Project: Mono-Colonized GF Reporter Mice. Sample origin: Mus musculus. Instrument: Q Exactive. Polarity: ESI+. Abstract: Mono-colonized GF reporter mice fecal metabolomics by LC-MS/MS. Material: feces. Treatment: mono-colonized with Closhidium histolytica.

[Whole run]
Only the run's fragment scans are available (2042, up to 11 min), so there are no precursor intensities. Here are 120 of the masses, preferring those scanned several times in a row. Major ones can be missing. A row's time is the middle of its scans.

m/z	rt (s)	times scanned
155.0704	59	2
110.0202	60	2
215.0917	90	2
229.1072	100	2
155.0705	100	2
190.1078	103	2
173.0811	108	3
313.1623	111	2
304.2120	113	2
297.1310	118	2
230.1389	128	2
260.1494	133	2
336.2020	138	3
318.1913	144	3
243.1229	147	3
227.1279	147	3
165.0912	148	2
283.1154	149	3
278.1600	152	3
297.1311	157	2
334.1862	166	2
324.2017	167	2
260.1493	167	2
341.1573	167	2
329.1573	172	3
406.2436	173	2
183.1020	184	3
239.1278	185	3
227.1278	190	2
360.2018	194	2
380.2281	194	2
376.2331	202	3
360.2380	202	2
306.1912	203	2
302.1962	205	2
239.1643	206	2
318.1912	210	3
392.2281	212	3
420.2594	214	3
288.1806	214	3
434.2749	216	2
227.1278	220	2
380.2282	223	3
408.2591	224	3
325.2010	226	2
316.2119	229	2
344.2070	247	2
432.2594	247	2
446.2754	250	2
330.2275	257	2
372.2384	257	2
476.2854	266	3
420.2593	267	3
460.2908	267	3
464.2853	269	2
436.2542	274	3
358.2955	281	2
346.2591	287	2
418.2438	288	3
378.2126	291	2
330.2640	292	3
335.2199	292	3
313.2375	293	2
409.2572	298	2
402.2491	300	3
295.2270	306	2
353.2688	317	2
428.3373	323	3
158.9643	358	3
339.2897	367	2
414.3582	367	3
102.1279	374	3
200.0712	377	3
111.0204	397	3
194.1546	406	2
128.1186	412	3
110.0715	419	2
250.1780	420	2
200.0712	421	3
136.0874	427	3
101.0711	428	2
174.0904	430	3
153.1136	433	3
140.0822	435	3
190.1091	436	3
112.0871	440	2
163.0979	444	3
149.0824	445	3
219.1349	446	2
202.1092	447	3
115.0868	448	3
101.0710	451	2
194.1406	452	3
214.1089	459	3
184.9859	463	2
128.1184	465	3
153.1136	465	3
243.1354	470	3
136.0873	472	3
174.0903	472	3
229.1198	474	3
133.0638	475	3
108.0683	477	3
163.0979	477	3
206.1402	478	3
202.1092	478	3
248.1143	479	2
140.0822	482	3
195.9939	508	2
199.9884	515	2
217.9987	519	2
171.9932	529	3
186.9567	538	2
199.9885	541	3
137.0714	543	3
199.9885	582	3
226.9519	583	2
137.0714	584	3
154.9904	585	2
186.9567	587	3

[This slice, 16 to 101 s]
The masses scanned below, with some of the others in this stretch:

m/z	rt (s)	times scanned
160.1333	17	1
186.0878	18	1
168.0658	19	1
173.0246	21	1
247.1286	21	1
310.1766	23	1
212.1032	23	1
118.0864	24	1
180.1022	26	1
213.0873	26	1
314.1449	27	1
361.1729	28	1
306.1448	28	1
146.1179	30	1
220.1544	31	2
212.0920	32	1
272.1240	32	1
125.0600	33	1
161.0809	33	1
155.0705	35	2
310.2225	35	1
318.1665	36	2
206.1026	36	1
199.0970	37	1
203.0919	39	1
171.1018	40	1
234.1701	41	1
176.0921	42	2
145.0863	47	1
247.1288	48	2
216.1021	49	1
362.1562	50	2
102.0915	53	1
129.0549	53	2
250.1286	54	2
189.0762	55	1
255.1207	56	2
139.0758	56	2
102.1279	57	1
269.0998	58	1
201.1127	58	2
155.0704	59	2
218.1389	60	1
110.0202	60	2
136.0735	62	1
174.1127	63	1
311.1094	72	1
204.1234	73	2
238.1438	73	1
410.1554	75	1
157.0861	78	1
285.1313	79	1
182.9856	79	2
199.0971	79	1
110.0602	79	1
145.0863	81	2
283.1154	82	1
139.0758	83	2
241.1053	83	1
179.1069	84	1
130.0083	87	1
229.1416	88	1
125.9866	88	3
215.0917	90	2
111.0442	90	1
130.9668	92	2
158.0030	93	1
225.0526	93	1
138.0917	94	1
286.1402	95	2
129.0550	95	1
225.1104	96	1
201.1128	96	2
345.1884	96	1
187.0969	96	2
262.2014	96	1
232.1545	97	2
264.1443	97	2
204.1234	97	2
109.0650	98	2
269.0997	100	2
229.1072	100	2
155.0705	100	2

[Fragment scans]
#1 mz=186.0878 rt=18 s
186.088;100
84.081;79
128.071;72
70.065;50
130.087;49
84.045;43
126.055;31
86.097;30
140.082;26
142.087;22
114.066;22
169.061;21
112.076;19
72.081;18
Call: Composition C7H12N3O3+; not identified further.
Annotated peaks:
186.088 C7H12N3O3+ (precursor)
169.061 C7H9N2O3+ (loss of NH3)
140.082 C6H10N3O+ (loss of CH2O2)
130.087 C6H12NO2+ (loss of CN2O)
128.071 C6H10NO2+ (loss of CH2N2O)
126.055 C6H8NO2+ (loss of CH4N2O)
114.066 C4H8N3O+ (loss of C3H4O2)
112.076 C6H10NO+ (loss of CH2N2O2)
86.097 C5H12N+ (loss of C2N2O3)
84.081 C5H10N+
84.045 C4H6NO+
72.081 C4H10N+
70.065 C4H8N+

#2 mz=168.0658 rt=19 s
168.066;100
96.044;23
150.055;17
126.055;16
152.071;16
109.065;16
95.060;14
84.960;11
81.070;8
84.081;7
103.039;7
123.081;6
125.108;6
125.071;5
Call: Likely formula C8H9NO3 ([M+H]+, ion C8H10NO3+).
Annotated peaks:
168.066 C8H10NO3+ (precursor)
150.055 C8H8NO2+ (loss of H2O)
126.055 C6H8NO2+ (loss of C2H2O)
109.065 C7H9O+ (loss of CHNO2)
103.039 C4H7O3+ (loss of C4H3N)
96.044 C5H6NO+ (loss of C3H4O2)
84.081 C5H10N+ (loss of C3O3)
81.070 C6H9+ (loss of C2HNO3)

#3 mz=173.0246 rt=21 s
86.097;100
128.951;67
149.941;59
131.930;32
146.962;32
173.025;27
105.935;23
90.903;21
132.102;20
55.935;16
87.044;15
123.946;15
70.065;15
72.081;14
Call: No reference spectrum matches. Formula: undetermined.

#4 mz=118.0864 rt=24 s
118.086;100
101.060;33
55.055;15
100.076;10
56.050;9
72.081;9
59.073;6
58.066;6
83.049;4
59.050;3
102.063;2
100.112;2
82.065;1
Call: Tentative: 5-aminopentanoate (C5H11NO2, [M+H]+), NCCCCC(=O)O, or a close isomer. The isomer 3-Amino-2,2-dimethylpropanoic acid (CC(C)(CN)C(=O)O) fits about as well.
Annotated peaks:
118.086 C5H12NO2+ (precursor)
101.060 C5H9O2+ (loss of NH3)
100.076 C5H10NO+ (loss of H2O)
83.049 C5H7O+ (loss of H2O + NH3)
82.065 C5H8N+ (loss of 2 H2O)
72.081 C4H10N+ (loss of CH2O2)
59.050 C3H7O+ (loss of C2H5NO)
58.066 C3H8N+ (loss of C2H4O2)
56.050 C3H6N+ (loss of C2H6O2)
55.055 C4H7+ (loss of CH5NO2)

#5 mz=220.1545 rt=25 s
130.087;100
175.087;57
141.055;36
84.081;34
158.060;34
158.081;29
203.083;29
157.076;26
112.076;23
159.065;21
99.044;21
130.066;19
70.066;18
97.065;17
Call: Likely formula C10H21NO4 ([M+H]+, ion C10H22NO4+).
Annotated peaks:
158.081 C7H12NO3+
130.087 C6H12NO2+ (loss of C4H10O2)
112.076 C6H10NO+
99.044 C5H7O2+
97.065 C6H9O+
84.081 C5H10N+
70.066 C4H8N+

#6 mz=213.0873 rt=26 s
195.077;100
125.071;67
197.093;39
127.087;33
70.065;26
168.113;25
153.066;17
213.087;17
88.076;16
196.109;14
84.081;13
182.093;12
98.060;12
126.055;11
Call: Likely formula C9H12N2O4 ([M+H]+, ion C9H13N2O4+).
Possible structures for C9H12N2O4 [M+H]+ (probability):
19% O=C(O)CC1NC(=O)C2CCCN2C1=O
81% something else
Annotated peaks:
213.087 C9H13N2O4+ (precursor)
195.077 C9H11N2O3+ (loss of H2O)
153.066 C7H9N2O2+ (loss of C2H4O2)
127.087 C6H11N2O+ (loss of C3H2O3)
126.055 C6H8NO2+ (loss of C3H5NO2)
125.071 C6H9N2O+ (loss of C3H4O3)
98.060 C5H8NO+
88.076 C4H10NO+
84.081 C5H10N+
70.065 C4H8N+

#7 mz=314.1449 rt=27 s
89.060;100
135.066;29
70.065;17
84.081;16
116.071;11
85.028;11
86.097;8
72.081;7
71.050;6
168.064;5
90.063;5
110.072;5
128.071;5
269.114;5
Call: Likely formula C11H20O9 ([M+NH4]+, ion C11H24NO9+).
Annotated peaks:
135.066 C5H11O4+
89.060 C4H9O2+
85.028 C4H5O2+
71.050 C4H7O+

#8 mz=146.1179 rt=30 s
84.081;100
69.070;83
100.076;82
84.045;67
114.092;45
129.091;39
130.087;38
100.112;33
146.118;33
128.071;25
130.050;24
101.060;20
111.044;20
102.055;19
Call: Composition C7H16NO2+; not identified further.
Annotated peaks:
146.118 C7H16NO2+ (precursor)
130.087 C6H12NO2+ (loss of CH4)
129.091 C7H13O2+ (loss of NH3)
114.092 C6H12NO+ (loss of CH4O)
102.055 C4H8NO2+ (loss of C3H8)
101.060 C5H9O2+ (loss of C2H7N)
100.112 C6H14N+ (loss of CH2O2)
100.076 C5H10NO+ (loss of C2H6O)
84.081 C5H10N+ (loss of C2H6O2)
84.045 C4H6NO+
69.070 C5H9+ (loss of C2H7NO2)

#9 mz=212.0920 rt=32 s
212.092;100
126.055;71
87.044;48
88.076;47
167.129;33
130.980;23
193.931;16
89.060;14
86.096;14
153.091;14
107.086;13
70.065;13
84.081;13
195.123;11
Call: Composition C10H14NO4+; not identified further.
Annotated peaks:
212.092 C10H14NO4+ (precursor)
153.091 C9H13O2+ (loss of CHNO2)
126.055 C6H8NO2+ (loss of C4H6O2)
107.086 C8H11+
89.060 C4H9O2+
88.076 C4H10NO+
87.044 C4H7O2+
84.081 C5H10N+
70.065 C4H8N+

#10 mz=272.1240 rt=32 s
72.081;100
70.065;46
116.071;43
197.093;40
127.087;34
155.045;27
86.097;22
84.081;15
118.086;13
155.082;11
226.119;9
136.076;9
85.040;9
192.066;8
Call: Composition C11H18N3O5+; not identified further.
Annotated peaks:
226.119 C10H16N3O3+ (loss of CH2O2)
197.093 C9H13N2O3+ (loss of C2H5NO2)
192.066 C10H10NO3+
155.082 C7H11N2O2+
155.045 C6H7N2O3+
136.076 C8H10NO+
127.087 C6H11N2O+
118.086 C5H12NO2+
116.071 C5H10NO2+
86.097 C5H12N+
85.040 C3H5N2O+
84.081 C5H10N+
72.081 C4H10N+
70.065 C4H8N+

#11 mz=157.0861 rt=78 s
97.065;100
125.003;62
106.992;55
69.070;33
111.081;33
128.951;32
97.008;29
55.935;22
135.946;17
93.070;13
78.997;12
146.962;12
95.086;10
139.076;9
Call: Likely formula C8H12O3 ([M+H]+, ion C8H13O3+). Some main peaks are unassigned, so the spectrum may be mixed.

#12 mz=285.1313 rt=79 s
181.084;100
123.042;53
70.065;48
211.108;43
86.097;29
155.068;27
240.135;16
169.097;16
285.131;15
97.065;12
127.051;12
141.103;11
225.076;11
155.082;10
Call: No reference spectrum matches. Formula: undetermined. Small ions: 141.103 C7H13N2O+, 127.051 C5H7N2O2+, 86.097 C5H12N+, 70.065 C4H8N+.

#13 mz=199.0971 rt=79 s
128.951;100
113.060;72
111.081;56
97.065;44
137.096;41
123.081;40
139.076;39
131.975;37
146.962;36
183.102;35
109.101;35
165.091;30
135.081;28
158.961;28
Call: Ion formula probably C10H15O4+.
Annotated peaks:
139.076 C8H11O2+ (loss of C2H4O2)
135.081 C9H11O+ (loss of CH2O2 + H2O)
113.060 C6H9O2+ (loss of C4H6O2)
111.081 C7H11O+ (loss of C3H4O3)
109.101 C8H13+ (loss of C2H2O4)
97.065 C6H9O+

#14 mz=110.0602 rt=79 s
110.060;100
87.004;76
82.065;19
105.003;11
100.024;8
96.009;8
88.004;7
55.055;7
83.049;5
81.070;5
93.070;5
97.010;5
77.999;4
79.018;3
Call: Ion formula probably C6H8NO+. A better scan would help confirm this.

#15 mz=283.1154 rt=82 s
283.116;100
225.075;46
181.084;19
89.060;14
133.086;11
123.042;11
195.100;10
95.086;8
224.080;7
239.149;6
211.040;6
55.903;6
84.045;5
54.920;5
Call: Ion formula probably C12H20NaO6+.
Annotated peaks:
283.116 C12H20NaO6+ (precursor)
225.075 C9H14NaO5+ (loss of C3H6O)
195.100 C9H16NaO3+ (loss of C3H4O3)
181.084 C8H14NaO3+
133.086 C6H13O3+
123.042 C5H8NaO2+
95.086 C7H11+
89.060 C4H9O2+

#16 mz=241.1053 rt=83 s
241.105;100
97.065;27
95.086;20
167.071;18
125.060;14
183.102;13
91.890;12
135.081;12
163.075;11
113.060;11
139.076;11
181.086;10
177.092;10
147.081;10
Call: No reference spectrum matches. Formula: undetermined. Small ions: 95.086 C7H11+.

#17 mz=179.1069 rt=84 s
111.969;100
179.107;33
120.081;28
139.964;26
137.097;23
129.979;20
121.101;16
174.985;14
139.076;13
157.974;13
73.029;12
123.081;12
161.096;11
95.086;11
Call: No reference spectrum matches. Formula: undetermined. Mass differences fit H2O to 161.096. Small ions: 120.081 C8H10N+, 95.086 C7H11+, 73.029 C3H5O2+.

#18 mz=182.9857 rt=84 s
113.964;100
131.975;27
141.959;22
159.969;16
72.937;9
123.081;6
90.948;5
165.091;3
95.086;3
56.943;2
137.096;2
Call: Likely inorganic or metal-containing ion.

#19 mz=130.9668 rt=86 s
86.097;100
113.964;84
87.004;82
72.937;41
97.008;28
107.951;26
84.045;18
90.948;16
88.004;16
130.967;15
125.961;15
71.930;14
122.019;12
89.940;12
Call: Likely iron adduct ion: FeC2H5NO2+. A better scan would help confirm this.

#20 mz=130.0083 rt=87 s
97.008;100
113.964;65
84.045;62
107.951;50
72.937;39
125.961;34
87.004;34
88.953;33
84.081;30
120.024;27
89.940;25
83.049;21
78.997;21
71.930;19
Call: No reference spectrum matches. Formula: undetermined.

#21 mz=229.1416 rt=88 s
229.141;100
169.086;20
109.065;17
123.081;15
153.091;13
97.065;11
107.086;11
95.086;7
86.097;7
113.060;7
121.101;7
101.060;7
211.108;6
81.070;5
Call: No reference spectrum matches. Formula: undetermined. Small ions: 107.086 C8H11+, 86.097 C5H12N+.

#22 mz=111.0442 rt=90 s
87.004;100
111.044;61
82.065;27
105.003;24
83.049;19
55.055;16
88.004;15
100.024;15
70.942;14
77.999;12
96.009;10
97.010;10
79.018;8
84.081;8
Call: Likely formula C6H6O2 ([M+H]+, ion C6H7O2+).

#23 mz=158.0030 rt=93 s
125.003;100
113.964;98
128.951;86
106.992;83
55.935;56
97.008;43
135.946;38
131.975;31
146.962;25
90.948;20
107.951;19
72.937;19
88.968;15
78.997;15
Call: Likely iron adduct ion: FeC5H10O2+.

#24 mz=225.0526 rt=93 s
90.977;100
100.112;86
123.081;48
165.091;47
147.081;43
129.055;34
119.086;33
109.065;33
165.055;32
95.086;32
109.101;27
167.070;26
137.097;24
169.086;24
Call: Ion formula probably C9H14KO4+. This ion alone may not settle the call.

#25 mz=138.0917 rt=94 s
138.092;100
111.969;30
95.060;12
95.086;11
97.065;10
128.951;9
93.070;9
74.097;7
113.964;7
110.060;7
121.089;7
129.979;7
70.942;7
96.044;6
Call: Ion formula probably C8H12NO+. The call may need more than this one scan.

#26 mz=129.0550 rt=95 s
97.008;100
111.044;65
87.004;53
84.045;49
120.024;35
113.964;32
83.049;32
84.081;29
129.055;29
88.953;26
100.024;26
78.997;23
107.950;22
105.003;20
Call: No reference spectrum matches. Formula: undetermined. Mass differences fit H2O to 111.044, CH2O2 to 83.049. Small ions: 84.045 C4H6NO+.

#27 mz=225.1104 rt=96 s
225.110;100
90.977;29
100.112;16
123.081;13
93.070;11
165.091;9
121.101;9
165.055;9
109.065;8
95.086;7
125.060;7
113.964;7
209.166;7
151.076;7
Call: Likely formula C10H18O4 ([M+Na]+, ion C10H18NaO4+). This ion alone may not settle the call.
Annotated peaks:
225.110 C10H18NaO4+ (precursor)
165.091 C10H13O2+
151.076 C9H11O2+
125.060 C7H9O2+
109.065 C7H9O+
95.086 C7H11+
93.070 C7H9+

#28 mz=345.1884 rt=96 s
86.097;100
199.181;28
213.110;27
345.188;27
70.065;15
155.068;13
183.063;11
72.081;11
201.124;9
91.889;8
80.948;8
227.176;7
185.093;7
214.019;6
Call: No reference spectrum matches. Formula: undetermined. Small ions: 86.097 C5H12N+, 72.081 C4H10N+, 70.065 C4H8N+.

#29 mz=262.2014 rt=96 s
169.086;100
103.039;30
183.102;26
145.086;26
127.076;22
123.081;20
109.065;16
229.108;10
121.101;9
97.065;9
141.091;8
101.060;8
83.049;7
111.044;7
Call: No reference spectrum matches. Tentative formulas, best first: C13H28NO4+ 0.22. Small ions: 145.086 C7H13O3+, 103.039 C4H7O3+.

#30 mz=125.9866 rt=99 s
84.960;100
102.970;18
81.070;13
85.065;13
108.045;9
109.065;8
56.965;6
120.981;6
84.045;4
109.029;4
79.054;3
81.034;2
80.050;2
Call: Likely calcium adduct ion: CaC3H4NO2+.

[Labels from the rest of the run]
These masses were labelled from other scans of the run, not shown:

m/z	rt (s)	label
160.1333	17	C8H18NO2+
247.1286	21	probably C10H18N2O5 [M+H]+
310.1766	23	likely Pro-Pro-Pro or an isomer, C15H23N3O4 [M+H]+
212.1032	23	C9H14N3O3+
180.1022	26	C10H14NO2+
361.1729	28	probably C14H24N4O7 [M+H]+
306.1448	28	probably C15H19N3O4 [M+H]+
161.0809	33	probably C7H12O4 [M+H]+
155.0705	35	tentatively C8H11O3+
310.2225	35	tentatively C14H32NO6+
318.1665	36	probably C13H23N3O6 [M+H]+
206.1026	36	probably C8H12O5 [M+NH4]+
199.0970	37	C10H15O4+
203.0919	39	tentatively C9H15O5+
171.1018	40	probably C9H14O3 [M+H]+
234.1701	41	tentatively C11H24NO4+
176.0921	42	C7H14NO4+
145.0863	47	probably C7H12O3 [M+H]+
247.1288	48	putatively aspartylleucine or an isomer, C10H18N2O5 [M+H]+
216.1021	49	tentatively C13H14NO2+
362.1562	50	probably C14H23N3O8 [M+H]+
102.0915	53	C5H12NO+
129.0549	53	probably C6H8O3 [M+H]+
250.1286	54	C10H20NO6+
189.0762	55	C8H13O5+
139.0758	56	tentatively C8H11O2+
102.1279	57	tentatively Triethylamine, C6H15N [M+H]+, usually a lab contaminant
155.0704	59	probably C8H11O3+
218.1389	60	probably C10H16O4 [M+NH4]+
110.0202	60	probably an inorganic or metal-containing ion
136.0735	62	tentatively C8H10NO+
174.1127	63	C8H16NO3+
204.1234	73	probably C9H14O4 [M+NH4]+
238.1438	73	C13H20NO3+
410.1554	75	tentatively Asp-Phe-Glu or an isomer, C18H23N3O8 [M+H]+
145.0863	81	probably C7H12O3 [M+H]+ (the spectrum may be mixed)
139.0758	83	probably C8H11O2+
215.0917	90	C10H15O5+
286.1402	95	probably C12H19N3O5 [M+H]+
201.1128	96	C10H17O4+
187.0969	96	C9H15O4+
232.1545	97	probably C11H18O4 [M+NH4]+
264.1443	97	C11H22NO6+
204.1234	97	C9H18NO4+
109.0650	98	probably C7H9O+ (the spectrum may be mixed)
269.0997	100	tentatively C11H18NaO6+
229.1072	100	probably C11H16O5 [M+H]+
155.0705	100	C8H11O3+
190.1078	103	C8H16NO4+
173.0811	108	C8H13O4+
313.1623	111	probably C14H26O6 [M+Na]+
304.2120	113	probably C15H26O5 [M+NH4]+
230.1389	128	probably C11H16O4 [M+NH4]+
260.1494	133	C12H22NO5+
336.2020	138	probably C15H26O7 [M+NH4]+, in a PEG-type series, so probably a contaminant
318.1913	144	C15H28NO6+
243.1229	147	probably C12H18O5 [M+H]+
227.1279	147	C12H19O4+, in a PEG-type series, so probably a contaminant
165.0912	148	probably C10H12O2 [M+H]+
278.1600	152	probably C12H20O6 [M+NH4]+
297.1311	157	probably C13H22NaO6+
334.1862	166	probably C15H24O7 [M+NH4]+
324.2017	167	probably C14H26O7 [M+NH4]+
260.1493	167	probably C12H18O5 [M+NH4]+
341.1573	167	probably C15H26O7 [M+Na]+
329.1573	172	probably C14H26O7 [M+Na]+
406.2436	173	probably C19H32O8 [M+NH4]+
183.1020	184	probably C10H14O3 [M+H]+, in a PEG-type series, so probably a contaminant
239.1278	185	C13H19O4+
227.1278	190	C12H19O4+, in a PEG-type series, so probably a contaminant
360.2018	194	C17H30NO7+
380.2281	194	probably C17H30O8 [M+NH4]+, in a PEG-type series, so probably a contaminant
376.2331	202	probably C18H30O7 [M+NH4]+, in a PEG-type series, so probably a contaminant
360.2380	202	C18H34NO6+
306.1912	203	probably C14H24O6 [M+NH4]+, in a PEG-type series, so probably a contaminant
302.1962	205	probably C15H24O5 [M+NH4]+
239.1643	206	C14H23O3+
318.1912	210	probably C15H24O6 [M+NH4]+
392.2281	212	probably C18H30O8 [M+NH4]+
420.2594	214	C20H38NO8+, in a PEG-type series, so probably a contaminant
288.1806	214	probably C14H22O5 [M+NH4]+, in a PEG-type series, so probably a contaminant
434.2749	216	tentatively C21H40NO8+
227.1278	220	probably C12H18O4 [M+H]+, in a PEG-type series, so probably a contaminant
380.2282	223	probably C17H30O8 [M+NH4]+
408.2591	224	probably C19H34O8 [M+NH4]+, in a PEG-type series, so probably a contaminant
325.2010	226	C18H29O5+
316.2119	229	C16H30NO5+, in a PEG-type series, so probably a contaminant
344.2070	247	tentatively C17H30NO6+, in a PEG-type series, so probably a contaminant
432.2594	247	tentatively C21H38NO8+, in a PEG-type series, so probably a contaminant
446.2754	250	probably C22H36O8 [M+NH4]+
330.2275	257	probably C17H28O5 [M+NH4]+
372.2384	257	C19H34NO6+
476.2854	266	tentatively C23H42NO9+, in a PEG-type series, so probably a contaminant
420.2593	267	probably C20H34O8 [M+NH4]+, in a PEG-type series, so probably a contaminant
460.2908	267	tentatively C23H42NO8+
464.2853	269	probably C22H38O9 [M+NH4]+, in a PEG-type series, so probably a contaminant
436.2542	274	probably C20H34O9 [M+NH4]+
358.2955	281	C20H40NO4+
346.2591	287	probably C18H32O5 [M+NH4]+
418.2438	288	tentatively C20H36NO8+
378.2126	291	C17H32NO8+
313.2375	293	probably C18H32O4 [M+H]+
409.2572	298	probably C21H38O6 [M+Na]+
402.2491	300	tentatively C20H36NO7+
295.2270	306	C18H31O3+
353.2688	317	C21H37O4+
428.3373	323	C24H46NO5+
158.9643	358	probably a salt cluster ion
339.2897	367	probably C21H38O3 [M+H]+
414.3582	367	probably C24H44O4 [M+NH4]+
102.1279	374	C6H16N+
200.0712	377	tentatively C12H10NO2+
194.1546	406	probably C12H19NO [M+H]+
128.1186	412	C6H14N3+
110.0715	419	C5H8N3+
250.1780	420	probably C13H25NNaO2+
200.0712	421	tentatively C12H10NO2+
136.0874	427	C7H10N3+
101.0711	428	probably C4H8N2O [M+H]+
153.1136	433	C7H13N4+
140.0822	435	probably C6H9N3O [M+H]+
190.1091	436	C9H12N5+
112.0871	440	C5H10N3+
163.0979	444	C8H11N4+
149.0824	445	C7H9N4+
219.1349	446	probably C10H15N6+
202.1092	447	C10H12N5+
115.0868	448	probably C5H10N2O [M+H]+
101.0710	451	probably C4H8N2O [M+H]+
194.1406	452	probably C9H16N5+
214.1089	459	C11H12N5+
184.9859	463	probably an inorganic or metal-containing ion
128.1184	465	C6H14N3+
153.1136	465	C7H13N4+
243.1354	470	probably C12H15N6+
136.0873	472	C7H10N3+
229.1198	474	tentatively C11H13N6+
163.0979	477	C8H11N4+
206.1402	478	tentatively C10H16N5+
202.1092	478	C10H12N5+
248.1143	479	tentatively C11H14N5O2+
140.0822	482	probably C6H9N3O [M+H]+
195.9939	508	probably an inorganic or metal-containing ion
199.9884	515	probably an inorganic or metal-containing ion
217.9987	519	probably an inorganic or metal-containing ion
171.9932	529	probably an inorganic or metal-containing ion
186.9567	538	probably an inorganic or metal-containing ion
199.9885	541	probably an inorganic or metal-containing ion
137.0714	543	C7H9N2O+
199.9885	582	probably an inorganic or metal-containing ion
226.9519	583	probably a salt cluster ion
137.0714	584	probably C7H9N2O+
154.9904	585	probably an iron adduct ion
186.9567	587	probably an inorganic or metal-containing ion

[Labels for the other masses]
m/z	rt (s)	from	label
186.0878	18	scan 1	C7H12N3O3+
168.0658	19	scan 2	probably C8H9NO3 [M+H]+
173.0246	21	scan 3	no label
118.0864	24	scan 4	tentatively 5-aminopentanoate or an isomer, C5H11NO2 [M+H]+
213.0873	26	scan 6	probably C9H12N2O4 [M+H]+
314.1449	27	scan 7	probably C11H20O9 [M+NH4]+
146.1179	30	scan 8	C7H16NO2+
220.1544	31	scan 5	probably C10H21NO4 [M+H]+
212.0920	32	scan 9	C10H14NO4+
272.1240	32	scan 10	C11H18N3O5+
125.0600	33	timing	probably [M+H-2H2O]+ of the molecule that gives 161.0809 (C7H12O4)
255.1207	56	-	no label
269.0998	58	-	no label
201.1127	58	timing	probably [M+H]+ of the molecule that gives 218.1389 (C10H16O4)
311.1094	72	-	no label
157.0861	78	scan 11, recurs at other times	probably C8H12O3 [M+H]+ (the spectrum may be mixed) (perhaps background, or a peak's tail)
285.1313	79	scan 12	no label
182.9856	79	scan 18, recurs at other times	probably an inorganic or metal-containing ion (perhaps background, or a peak's tail)
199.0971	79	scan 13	tentatively C10H15O4+
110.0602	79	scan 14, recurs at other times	tentatively C6H8NO+ (perhaps background, or a peak's tail)
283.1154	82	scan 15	tentatively C12H20NaO6+
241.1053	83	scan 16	no label
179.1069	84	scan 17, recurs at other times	no label (perhaps background, or a peak's tail)
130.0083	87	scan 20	no label
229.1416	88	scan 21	no label
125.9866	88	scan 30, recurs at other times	probably a calcium adduct ion (perhaps background, or a peak's tail)
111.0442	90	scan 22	probably C6H6O2 [M+H]+
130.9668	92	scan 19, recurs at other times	probably an iron adduct ion (perhaps background, or a peak's tail)
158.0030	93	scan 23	probably an iron adduct ion
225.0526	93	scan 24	tentatively C9H14KO4+
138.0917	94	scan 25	tentatively C8H12NO+
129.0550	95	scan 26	no label
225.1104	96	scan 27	probably C10H18O4 [M+Na]+
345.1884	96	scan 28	no label
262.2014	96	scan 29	no label
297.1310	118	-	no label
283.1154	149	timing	probably [M+Na]+ of the molecule that gives 278.1600 (C12H20O6)
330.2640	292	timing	probably [M+NH4]+ of the molecule that gives 313.2375 (C18H32O4)
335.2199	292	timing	probably [M+Na]+ of the molecule that gives 313.2375 (C18H32O4)
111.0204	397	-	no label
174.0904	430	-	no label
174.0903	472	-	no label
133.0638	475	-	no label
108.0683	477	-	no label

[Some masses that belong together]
- At 33 s, 2 masses probably come from one molecule, C7H12O4: 161.0809 [M+H]+ and 125.0600 [M+H-2H2O]+.
- At 60 s, 2 masses probably come from one molecule, C10H16O4: 218.1389 [M+NH4]+ and 201.1127 [M+H]+.
- At 152 s, 2 masses probably come from one molecule, C12H20O6: 278.1600 [M+NH4]+ and 283.1154 [M+Na]+.
- At 293 s, 3 masses probably come from one molecule, C18H32O4: 313.2375 [M+H]+, 335.2199 [M+Na]+ and 330.2640 [M+NH4]+.